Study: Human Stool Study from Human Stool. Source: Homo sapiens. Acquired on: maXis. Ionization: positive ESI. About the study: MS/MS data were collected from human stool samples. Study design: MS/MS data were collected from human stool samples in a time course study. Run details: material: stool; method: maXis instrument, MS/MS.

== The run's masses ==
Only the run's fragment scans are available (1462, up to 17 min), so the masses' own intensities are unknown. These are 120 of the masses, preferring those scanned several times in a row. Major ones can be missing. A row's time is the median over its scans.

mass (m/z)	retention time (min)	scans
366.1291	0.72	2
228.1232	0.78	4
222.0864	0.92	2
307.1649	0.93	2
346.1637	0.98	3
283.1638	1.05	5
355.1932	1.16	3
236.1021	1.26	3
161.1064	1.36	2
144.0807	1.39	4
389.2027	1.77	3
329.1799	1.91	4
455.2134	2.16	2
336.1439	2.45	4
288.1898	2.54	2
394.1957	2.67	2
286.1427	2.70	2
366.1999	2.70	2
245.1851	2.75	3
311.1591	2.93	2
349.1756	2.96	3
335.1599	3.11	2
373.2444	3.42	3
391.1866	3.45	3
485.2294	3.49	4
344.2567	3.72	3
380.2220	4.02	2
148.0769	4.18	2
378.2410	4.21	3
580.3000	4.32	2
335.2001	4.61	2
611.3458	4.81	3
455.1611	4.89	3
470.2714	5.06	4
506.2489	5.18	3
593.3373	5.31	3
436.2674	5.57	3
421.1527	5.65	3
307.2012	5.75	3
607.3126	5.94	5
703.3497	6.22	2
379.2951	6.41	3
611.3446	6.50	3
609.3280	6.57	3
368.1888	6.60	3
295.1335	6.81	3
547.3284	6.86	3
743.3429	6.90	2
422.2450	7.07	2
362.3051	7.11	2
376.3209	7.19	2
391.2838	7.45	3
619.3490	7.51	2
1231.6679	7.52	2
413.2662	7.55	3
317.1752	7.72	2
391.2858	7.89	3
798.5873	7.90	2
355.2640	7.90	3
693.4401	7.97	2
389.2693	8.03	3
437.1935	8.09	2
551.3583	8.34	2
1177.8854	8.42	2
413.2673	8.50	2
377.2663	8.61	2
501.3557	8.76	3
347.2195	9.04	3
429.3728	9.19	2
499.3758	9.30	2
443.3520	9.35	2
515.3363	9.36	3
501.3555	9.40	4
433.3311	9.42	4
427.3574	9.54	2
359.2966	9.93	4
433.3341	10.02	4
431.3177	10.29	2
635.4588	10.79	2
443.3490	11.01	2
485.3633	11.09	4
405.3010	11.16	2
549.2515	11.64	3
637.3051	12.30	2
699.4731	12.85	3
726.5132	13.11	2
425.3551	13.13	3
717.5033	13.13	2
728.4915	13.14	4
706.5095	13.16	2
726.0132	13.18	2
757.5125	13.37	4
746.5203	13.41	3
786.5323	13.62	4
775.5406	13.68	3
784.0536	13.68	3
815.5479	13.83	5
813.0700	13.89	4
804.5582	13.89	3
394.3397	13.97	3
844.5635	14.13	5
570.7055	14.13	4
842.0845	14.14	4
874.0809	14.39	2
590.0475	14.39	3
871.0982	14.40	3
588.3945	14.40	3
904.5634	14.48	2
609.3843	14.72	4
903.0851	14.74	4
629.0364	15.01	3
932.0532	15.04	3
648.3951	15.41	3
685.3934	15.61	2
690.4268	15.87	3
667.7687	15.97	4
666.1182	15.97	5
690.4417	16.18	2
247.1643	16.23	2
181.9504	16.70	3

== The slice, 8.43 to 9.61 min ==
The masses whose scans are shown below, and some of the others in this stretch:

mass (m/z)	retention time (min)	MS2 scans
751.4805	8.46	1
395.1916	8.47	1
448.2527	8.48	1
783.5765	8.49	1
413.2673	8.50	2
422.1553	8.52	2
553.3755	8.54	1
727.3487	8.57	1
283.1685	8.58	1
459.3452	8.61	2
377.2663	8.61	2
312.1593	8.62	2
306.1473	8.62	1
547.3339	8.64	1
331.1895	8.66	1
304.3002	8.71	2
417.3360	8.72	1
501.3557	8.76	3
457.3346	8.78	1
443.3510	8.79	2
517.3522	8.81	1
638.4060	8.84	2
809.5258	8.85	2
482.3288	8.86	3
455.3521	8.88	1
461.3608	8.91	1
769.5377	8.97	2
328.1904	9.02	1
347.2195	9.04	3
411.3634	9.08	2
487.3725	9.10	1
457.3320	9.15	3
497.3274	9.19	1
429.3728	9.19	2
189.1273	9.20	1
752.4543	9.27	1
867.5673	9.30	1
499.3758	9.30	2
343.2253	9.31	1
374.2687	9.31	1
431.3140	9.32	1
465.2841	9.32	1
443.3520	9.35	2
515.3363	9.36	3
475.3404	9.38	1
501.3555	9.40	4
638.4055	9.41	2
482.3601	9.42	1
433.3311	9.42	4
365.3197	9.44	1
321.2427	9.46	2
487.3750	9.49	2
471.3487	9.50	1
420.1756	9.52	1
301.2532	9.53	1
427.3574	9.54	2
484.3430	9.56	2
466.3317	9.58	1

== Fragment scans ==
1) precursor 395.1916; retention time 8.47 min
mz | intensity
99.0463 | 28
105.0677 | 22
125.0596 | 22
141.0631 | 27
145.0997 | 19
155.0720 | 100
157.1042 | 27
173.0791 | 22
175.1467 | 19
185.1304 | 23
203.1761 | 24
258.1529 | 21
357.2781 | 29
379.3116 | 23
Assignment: No confident match or formula.

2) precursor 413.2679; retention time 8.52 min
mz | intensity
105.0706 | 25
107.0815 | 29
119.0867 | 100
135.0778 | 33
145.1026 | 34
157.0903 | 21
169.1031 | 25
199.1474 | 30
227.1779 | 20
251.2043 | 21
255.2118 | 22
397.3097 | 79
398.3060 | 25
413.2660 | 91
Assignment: Ion formula probably C26H37O4+. Some main peaks are unassigned, so the spectrum may be mixed.

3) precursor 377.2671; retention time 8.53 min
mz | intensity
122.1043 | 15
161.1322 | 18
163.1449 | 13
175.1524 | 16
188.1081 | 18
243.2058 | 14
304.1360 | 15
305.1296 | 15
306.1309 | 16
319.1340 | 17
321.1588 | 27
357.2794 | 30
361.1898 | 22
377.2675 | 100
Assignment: Ion formula probably C23H37O4+. This scan alone may not settle the call. Some main peaks are unassigned, so the spectrum may be mixed.

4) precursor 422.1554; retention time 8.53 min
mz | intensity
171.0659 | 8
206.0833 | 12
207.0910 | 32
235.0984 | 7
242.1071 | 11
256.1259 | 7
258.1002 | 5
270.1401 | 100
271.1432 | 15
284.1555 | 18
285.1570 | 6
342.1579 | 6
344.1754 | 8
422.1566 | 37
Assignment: Ion formula probably C20H25FN3O4S+.
Assigned peaks: 422.1566 C20H25FN3O4S+ (precursor) | 344.1754 C19H23FN3O2+ (CH2O2S lost) | 284.1555 C17H19FN3+ | 270.1401 C16H17FN3+ | 242.1071 C14H13FN3+ | 207.0910 C14H11N2+ | 171.0659 C8H11O4+

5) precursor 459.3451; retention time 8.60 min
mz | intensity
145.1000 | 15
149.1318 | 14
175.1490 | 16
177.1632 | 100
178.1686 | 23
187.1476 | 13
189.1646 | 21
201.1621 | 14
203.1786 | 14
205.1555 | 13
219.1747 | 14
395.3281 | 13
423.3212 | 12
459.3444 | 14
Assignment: C29H47O4+; most likely C29H46O4 as [M+H]+. No structure assigned. Likely class: Prenol lipids.
Assigned peaks: 459.3444 C29H47O4+ (precursor) | 395.3281 C28H43O+ (CH2O2 + H2O lost) | 219.1747 C15H23O+ | 203.1786 C15H23+ | 189.1646 C14H21+ | 187.1476 C14H19+ | 177.1632 C13H21+ | 175.1490 C13H19+ | 149.1318 C11H17+ | 145.1000 C11H13+

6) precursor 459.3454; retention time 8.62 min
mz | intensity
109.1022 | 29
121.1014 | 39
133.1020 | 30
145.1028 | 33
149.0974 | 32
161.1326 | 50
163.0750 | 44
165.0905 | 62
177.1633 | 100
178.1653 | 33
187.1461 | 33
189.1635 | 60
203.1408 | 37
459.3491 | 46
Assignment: Ion formula probably C29H47O4+.
Assigned peaks: 459.3491 C29H47O4+ (precursor) | 189.1635 C14H21+ | 177.1633 C13H21+ | 165.0905 C10H13O2+ | 163.0750 C10H11O2+ | 161.1326 C12H17+ | 133.1020 C10H13+ | 121.1014 C9H13+ | 109.1022 C8H13+

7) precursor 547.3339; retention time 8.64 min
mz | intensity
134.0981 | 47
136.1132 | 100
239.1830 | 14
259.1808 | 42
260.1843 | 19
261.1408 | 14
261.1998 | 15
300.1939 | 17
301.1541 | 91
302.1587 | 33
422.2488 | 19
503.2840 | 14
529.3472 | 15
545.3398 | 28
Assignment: Low-mass fragments fit 136.1132 C9H14N+.

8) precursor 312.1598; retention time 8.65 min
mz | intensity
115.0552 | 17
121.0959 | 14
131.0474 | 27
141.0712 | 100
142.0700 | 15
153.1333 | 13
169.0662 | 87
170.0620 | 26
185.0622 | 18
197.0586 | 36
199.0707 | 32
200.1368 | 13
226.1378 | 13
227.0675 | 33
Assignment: The ion is C19H22NO3+. This scan alone may not settle the call.

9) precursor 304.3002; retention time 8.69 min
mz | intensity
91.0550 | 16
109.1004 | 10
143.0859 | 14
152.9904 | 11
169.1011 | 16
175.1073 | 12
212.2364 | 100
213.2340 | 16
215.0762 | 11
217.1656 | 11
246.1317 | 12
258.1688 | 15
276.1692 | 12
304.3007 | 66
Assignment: The ion is C21H38N+.

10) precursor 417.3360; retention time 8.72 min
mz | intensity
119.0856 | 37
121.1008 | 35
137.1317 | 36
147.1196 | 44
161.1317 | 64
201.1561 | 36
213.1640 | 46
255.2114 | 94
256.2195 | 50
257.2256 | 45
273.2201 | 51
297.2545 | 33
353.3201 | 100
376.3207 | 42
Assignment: The ion is C27H45O3+.
Assigned peaks: 353.3201 C26H41+ (CH2O2 + H2O lost) | 273.2201 C19H29O+ | 257.2256 C19H29+ | 256.2195 C19H28+• | 255.2114 C19H27+ | 213.1640 C16H21+ | 161.1317 C12H17+ | 137.1317 C10H17+ | 121.1008 C9H13+ | 119.0856 C9H11+

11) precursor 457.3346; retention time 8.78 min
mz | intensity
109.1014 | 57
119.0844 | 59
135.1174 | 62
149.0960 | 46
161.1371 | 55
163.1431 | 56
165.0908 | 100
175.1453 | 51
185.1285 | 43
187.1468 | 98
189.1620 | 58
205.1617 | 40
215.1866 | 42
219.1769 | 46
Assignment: Ion formula probably C29H45O4+.

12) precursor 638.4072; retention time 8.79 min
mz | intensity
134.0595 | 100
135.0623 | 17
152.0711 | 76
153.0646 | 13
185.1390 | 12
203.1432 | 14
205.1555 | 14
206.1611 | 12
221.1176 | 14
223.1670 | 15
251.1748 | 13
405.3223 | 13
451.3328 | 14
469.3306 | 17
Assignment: Ion formula probably C38H56NO7+.
Candidates for C38H55NO7 [M+H]+, with the chance of each: CNc1ccccc1C(=O)OC1CC2(C)C(O)CC3(C)C4(C)CCC5C(C)(CO)C(O)CCC5(C)C4CC4OC43C2CC1(C)C=O 0.05 | CNc1ccccc1C(=O)OC1CC2(C)C(O)CC3(C)C(C(=O)CC4C5(C)CCC(O)C(C)(CO)C5CCC43C)C2CC1(C)C=O 0.05 | something else 0.90
Assigned peaks: 469.3306 C30H45O4+ | 405.3223 C22H45O6+ | 221.1176 C13H17O3+ | 203.1432 C14H19O+ | 152.0711 C8H10NO2+ | 134.0595 C8H8NO+

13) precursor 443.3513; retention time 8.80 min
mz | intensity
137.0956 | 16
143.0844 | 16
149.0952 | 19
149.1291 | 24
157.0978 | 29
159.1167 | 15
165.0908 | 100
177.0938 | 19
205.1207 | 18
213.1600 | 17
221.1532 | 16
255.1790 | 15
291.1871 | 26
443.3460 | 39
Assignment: Ion formula probably C29H47O3+.

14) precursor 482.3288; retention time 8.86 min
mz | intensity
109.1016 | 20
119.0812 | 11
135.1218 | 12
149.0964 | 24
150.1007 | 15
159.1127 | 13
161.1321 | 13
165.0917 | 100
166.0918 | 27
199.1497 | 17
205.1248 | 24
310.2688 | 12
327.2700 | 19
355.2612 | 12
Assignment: Low-mass fragments fit 161.1321 C12H17+, 119.0812 C4H11N2O2+, 109.1016 C8H13+.

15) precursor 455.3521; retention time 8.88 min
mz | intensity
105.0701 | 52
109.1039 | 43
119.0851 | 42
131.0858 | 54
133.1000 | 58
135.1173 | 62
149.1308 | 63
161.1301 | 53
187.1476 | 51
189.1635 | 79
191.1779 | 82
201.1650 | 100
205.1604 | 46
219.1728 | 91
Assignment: The ion is C30H47O3+. Likely class: Prenol lipids.
Candidates, with the chance of each: Sanguisorbigenin, CC1=C(C)C2C3=CCC4C5(C)CCC(O)C(C)(C)C5CCC4(C)C3(C)CCC2(C(=O)O)CC1 as [M+H]+ 0.18 | Maslinic acid, CC1(C)CCC2(C(=O)O)CCC3(C)C(=CCC4C5(C)CC(O)C(O)C(C)(C)C5CCC43C)C2C1 as [M+H-H2O]+ 0.06 | oleanonic acid, CC1(C)CCC2(C(=O)O)CCC3(C)C(=CCC4C5(C)CCC(=O)C(C)(C)C5CCC43C)C2C1 as [M+H]+ 0.04 | something else 0.72
Assigned peaks: 219.1728 C15H23O+ | 201.1650 C15H21+ | 189.1635 C14H21+ | 187.1476 C14H19+ | 135.1173 C10H15+ | 133.1000 C10H13+ | 131.0858 C10H11+ | 119.0851 C9H11+ | 105.0701 C8H9+

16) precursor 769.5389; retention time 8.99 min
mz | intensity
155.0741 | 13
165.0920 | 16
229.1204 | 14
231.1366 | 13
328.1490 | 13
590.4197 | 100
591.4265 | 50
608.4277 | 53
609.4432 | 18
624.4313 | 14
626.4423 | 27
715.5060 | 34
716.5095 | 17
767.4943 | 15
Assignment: Mass differences fit 3 H2O to 715.5060.

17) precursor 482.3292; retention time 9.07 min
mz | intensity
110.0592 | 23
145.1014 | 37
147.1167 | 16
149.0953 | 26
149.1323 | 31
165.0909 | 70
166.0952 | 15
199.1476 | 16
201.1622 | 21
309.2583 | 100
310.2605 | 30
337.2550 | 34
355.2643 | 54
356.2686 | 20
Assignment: C30H44NO4+; most likely C30H43NO4 as [M+H]+. No structure assigned. Likely class: Steroids and steroid derivatives.
Candidates for C30H43NO4 [M+H]+, with the chance of each: CC(CCC(=O)Nc1ccccc1O)C1CCC2C3CCC4CC(O)CCC4(C)C3CC(=O)C12C (in silico) 0.07 | CC(CCC(=O)Nc1ccc(O)cc1)C1CCC2C3CCC4CC(O)CCC4(C)C3CC(=O)C12C (in silico) 0.06 | something else 0.87
Assigned peaks: 355.2643 C24H35O2+ | 337.2550 C24H33O+ | 309.2583 C23H33+ | 199.1476 C15H19+ | 165.0909 C10H13O2+ | 149.1323 C11H17+ | 149.0953 C10H13O+ | 147.1167 C11H15+ | 145.1014 C11H13+ | 110.0592 C6H8NO+

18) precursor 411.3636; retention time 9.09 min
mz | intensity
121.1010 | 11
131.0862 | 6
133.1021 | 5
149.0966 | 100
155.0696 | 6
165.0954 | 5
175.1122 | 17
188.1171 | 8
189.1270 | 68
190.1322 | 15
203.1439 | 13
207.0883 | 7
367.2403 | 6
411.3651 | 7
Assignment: Ion formula probably C29H47O+.
Candidates for C29H46O [M+H]+, with the chance of each: CC(C)=CCCC(C)CCCC(C)=CCCC1(C)CCc2cc(C)c(C)c(C)c2O1 0.14 | CCC1=CC2=CC(=O)CCC2(C)C2CCC3(C)C(C(C)CCCC(C)C)CCC3C12 0.05 | CC(C)CCCC(C)C1CCC2C3CCC4=CC(=O)C5(CC5)CC4(C)C3CCC12C 0.04 | something else 0.77
Assigned peaks: 411.3651 C29H47O+ (precursor) | 203.1439 C14H19O+ | 189.1270 C13H17O+ | 175.1122 C12H15O+ | 149.0966 C10H13O+ | 133.1021 C10H13+ | 131.0862 C10H11+ | 121.1010 C9H13+

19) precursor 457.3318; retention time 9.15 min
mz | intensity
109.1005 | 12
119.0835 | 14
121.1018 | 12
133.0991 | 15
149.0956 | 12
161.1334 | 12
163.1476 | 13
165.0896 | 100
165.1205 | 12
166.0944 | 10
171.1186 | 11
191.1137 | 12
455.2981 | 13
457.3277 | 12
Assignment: C29H45O4+; most likely C29H44O4 as [M+H]+. No structure assigned.

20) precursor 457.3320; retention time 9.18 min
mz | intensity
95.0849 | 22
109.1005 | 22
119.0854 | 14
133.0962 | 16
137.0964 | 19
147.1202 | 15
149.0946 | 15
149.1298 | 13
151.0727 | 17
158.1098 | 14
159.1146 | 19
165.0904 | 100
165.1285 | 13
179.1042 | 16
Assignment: Ion formula probably C29H45O4+.

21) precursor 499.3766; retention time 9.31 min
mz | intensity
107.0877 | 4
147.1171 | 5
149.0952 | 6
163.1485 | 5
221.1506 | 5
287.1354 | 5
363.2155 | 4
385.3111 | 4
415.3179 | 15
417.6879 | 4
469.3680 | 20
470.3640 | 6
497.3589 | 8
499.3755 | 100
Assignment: Ion formula probably C30H52NaO4+.

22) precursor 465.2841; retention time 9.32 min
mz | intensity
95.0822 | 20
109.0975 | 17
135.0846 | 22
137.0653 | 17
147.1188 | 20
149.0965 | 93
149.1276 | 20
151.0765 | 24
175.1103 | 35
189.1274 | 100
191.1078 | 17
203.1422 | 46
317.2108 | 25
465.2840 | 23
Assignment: Ion formula probably C26H41O7+.

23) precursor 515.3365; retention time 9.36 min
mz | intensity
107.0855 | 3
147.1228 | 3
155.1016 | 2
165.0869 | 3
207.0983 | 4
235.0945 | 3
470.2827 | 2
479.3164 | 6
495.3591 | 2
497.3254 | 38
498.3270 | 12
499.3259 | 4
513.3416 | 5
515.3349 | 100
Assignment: Ion formula probably C29H48NaO6+. This scan alone may not settle the call.
Assigned peaks: 515.3349 C29H48NaO6+ (precursor) | 497.3254 C29H46NaO5+ (H2O lost) | 235.0945 C11H16NaO4+ | 207.0983 C10H16NaO3+ | 107.0855 C8H11+

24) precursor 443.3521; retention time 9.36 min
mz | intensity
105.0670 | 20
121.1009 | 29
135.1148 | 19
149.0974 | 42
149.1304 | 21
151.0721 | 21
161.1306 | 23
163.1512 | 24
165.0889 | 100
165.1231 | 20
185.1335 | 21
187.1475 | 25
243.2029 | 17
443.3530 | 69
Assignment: Ion formula probably C29H47O3+. Some main peaks are unassigned, so the spectrum may be mixed.

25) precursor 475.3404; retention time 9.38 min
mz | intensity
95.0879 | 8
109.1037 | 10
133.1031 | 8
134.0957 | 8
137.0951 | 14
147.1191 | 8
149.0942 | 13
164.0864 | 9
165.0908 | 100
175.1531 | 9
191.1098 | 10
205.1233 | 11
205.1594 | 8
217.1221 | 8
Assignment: Ion formula probably C29H47O5+.
Assigned peaks: 217.1221 C14H17O2+ | 205.1594 C14H21O+ | 205.1233 C13H17O2+ | 165.0908 C10H13O2+ | 137.0951 C9H13O+

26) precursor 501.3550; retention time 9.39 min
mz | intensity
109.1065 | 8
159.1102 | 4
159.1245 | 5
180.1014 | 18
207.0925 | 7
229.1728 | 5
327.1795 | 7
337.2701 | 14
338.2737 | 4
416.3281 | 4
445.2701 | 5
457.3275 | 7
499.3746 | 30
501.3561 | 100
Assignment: No confident match or formula.

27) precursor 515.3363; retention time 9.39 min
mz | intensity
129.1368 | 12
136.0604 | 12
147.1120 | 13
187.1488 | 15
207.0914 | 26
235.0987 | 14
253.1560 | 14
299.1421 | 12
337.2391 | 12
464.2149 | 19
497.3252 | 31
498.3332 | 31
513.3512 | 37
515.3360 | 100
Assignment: Ion formula probably C29H48NaO6+. This scan alone may not settle the call.

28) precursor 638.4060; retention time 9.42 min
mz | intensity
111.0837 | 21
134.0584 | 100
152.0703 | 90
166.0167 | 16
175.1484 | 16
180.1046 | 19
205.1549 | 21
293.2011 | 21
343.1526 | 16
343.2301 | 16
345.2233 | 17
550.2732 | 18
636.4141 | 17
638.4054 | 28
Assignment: Ion formula probably C38H56NO7+.

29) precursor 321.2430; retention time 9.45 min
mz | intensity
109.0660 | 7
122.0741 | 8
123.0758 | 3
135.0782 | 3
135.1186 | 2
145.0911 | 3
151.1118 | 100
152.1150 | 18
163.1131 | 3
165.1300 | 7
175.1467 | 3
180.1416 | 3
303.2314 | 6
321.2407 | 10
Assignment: The ion is C20H33O3+. This scan alone may not settle the call.
Assigned peaks: 321.2407 C20H33O3+ (precursor) | 303.2314 C20H31O2+ (H2O lost) | 151.1118 C10H15O+

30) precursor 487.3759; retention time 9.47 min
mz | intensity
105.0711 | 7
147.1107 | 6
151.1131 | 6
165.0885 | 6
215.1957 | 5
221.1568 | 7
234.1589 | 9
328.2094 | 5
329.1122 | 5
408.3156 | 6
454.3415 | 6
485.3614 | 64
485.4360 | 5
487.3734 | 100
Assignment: Low-mass fragments fit 105.0711 C8H9+. Tentative formulas, best first: C26H51N2O6+, score 0.09.

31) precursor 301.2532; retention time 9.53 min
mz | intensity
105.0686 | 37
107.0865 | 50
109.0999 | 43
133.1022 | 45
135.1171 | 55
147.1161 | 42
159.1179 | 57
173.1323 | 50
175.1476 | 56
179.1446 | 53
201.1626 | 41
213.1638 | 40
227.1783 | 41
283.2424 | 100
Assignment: The ion is C21H33O+.
Candidates for C21H32O [M+H]+, with the chance of each: C=CC1CCC2C3CCC4CC(=O)CCC4(C)C3CCC12C 0.07 | 5alpha-Pregn-2-en-20-one, CC(=O)C1CCC2C3CCC4CC=CCC4(C)C3CCC12C 0.04 | something else 0.89
Assigned peaks: 283.2424 C21H31+ (H2O lost) | 227.1783 C17H23+ (C4H10O lost) | 213.1638 C16H21+ (C5H12O lost) | 201.1626 C15H21+ | 175.1476 C13H19+ | 173.1323 C13H17+ | 159.1179 C12H15+ | 147.1161 C11H15+ | 135.1171 C10H15+ | 133.1022 C10H13+ | 107.0865 C8H11+

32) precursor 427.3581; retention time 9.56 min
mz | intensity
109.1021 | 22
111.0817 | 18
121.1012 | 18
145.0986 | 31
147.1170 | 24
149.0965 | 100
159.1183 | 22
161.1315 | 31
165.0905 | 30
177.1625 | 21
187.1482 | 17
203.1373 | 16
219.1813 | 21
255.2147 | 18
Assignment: Ion formula probably C29H47O2+.
Candidates for C29H46O2 [M+H]+, with the chance of each: Cholesta-3,5-dien-3-ol acetate, CC(=O)OC1=CC2=CCC3C(CCC4(C)C(C(C)CCCC(C)C)CCC34)C2(C)CC1 0.15 | CC(=O)OC1CCC2(C)C(=CCC3C2CCC2(C)C(C(C)C=CCC(C)C)CCC32)C1 0.10 | CC(=O)OC1CCC2(C)C(=CCC3C2CCC2(C)C(C(C)=CCCC(C)C)CCC32)C1 0.06 | 3b-acetoxycholest-5,24-diene, CC(=O)OC1CCC2(C)C(=CCC3C2CCC2(C)C(C(C)CCC=C(C)C)CCC32)C1 0.04 | CC(C)C(C)C=CC(C)C1CCC2C3CC=C4CC(OC=O)CCC4(C)C3CCC12C 0.03 | something else 0.62
Assigned peaks: 187.1482 C14H19+ | 177.1625 C13H21+ | 165.0905 C10H13O2+ | 161.1315 C12H17+ | 149.0965 C10H13O+ | 147.1170 C11H15+ | 121.1012 C9H13+ | 109.1021 C8H13+

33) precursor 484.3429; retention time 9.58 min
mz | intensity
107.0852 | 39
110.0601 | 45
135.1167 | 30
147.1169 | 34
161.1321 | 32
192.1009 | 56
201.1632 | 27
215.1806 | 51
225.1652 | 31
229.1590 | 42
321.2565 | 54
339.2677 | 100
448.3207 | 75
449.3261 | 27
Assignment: C30H46NO4+; most likely C30H45NO4 as [M+H]+. No structure assigned. Likely class: Steroids and steroid derivatives.
Candidates for C30H45NO4 [M+H]+, with the chance of each: CC(CCC(=O)Nc1ccccc1O)C1CCC2C3CCC4CC(O)CCC4(C)C3CC(O)C12C (in silico) 0.13 | something else 0.87
Assigned peaks: 448.3207 C30H42NO2+ (2 H2O lost) | 339.2677 C24H35O+ | 321.2565 C24H33+ | 229.1590 C16H21O+ | 225.1652 C17H21+ | 215.1806 C16H23+ | 201.1632 C15H21+ | 192.1009 C11H14NO2+ | 161.1321 C12H17+ | 147.1169 C11H15+ | 135.1167 C10H15+ | 110.0601 C6H8NO+ | 107.0852 C8H11+

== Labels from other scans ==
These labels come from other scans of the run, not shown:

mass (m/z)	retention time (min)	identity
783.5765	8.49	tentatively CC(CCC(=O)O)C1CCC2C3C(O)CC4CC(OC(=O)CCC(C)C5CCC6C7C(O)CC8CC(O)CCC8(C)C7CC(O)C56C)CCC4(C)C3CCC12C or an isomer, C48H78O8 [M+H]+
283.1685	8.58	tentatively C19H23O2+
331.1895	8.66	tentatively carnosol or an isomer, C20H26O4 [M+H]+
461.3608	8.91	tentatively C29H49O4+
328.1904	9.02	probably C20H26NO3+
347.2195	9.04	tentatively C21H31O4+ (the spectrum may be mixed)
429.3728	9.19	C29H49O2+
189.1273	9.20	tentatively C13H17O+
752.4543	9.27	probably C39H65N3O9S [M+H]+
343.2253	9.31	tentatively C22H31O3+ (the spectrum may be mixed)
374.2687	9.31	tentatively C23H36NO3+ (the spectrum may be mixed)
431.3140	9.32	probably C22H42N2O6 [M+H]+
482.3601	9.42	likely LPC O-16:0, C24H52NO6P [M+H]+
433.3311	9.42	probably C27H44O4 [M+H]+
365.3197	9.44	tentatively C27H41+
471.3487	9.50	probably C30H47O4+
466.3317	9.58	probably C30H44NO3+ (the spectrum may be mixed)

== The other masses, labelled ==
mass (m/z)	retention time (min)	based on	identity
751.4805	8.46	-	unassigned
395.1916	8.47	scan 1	unassigned
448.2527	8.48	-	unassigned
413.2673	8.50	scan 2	tentatively C26H37O4+ (the spectrum may be mixed)
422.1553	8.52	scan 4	tentatively C20H25FN3O4S+
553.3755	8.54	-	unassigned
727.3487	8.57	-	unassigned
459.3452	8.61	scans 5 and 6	probably C29H46O4 [M+H]+
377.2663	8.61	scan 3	tentatively C23H37O4+ (the spectrum may be mixed)
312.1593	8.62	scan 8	probably C19H22NO3+
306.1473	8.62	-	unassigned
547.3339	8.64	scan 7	unassigned
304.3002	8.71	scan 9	probably C21H38N+
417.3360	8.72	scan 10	C27H45O3+
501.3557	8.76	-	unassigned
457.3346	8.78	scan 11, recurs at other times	tentatively C29H45O4+ (perhaps background, or a peak's tail)
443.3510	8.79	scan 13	tentatively C29H47O3+
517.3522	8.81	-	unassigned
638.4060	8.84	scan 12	tentatively C38H56NO7+
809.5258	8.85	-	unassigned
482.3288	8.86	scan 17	probably C30H43NO4 [M+H]+
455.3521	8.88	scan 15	C30H47O3+
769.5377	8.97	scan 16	unassigned
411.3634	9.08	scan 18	tentatively C29H47O+
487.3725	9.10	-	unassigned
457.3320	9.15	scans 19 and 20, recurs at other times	probably C29H44O4 [M+H]+ (perhaps background, or a peak's tail)
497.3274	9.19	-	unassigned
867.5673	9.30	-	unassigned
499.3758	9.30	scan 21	tentatively C30H52NaO4+
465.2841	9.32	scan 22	tentatively C26H41O7+
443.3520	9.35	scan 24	tentatively C29H47O3+ (the spectrum may be mixed)
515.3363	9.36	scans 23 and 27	tentatively C29H48NaO6+
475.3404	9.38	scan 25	tentatively C29H47O5+
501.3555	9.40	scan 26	unassigned
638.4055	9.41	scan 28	tentatively C38H56NO7+
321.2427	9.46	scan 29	probably C20H33O3+
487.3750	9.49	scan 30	unassigned
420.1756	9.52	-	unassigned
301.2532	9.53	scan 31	C21H33O+
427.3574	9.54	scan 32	tentatively C29H47O2+
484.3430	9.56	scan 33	probably C30H45NO4 [M+H]+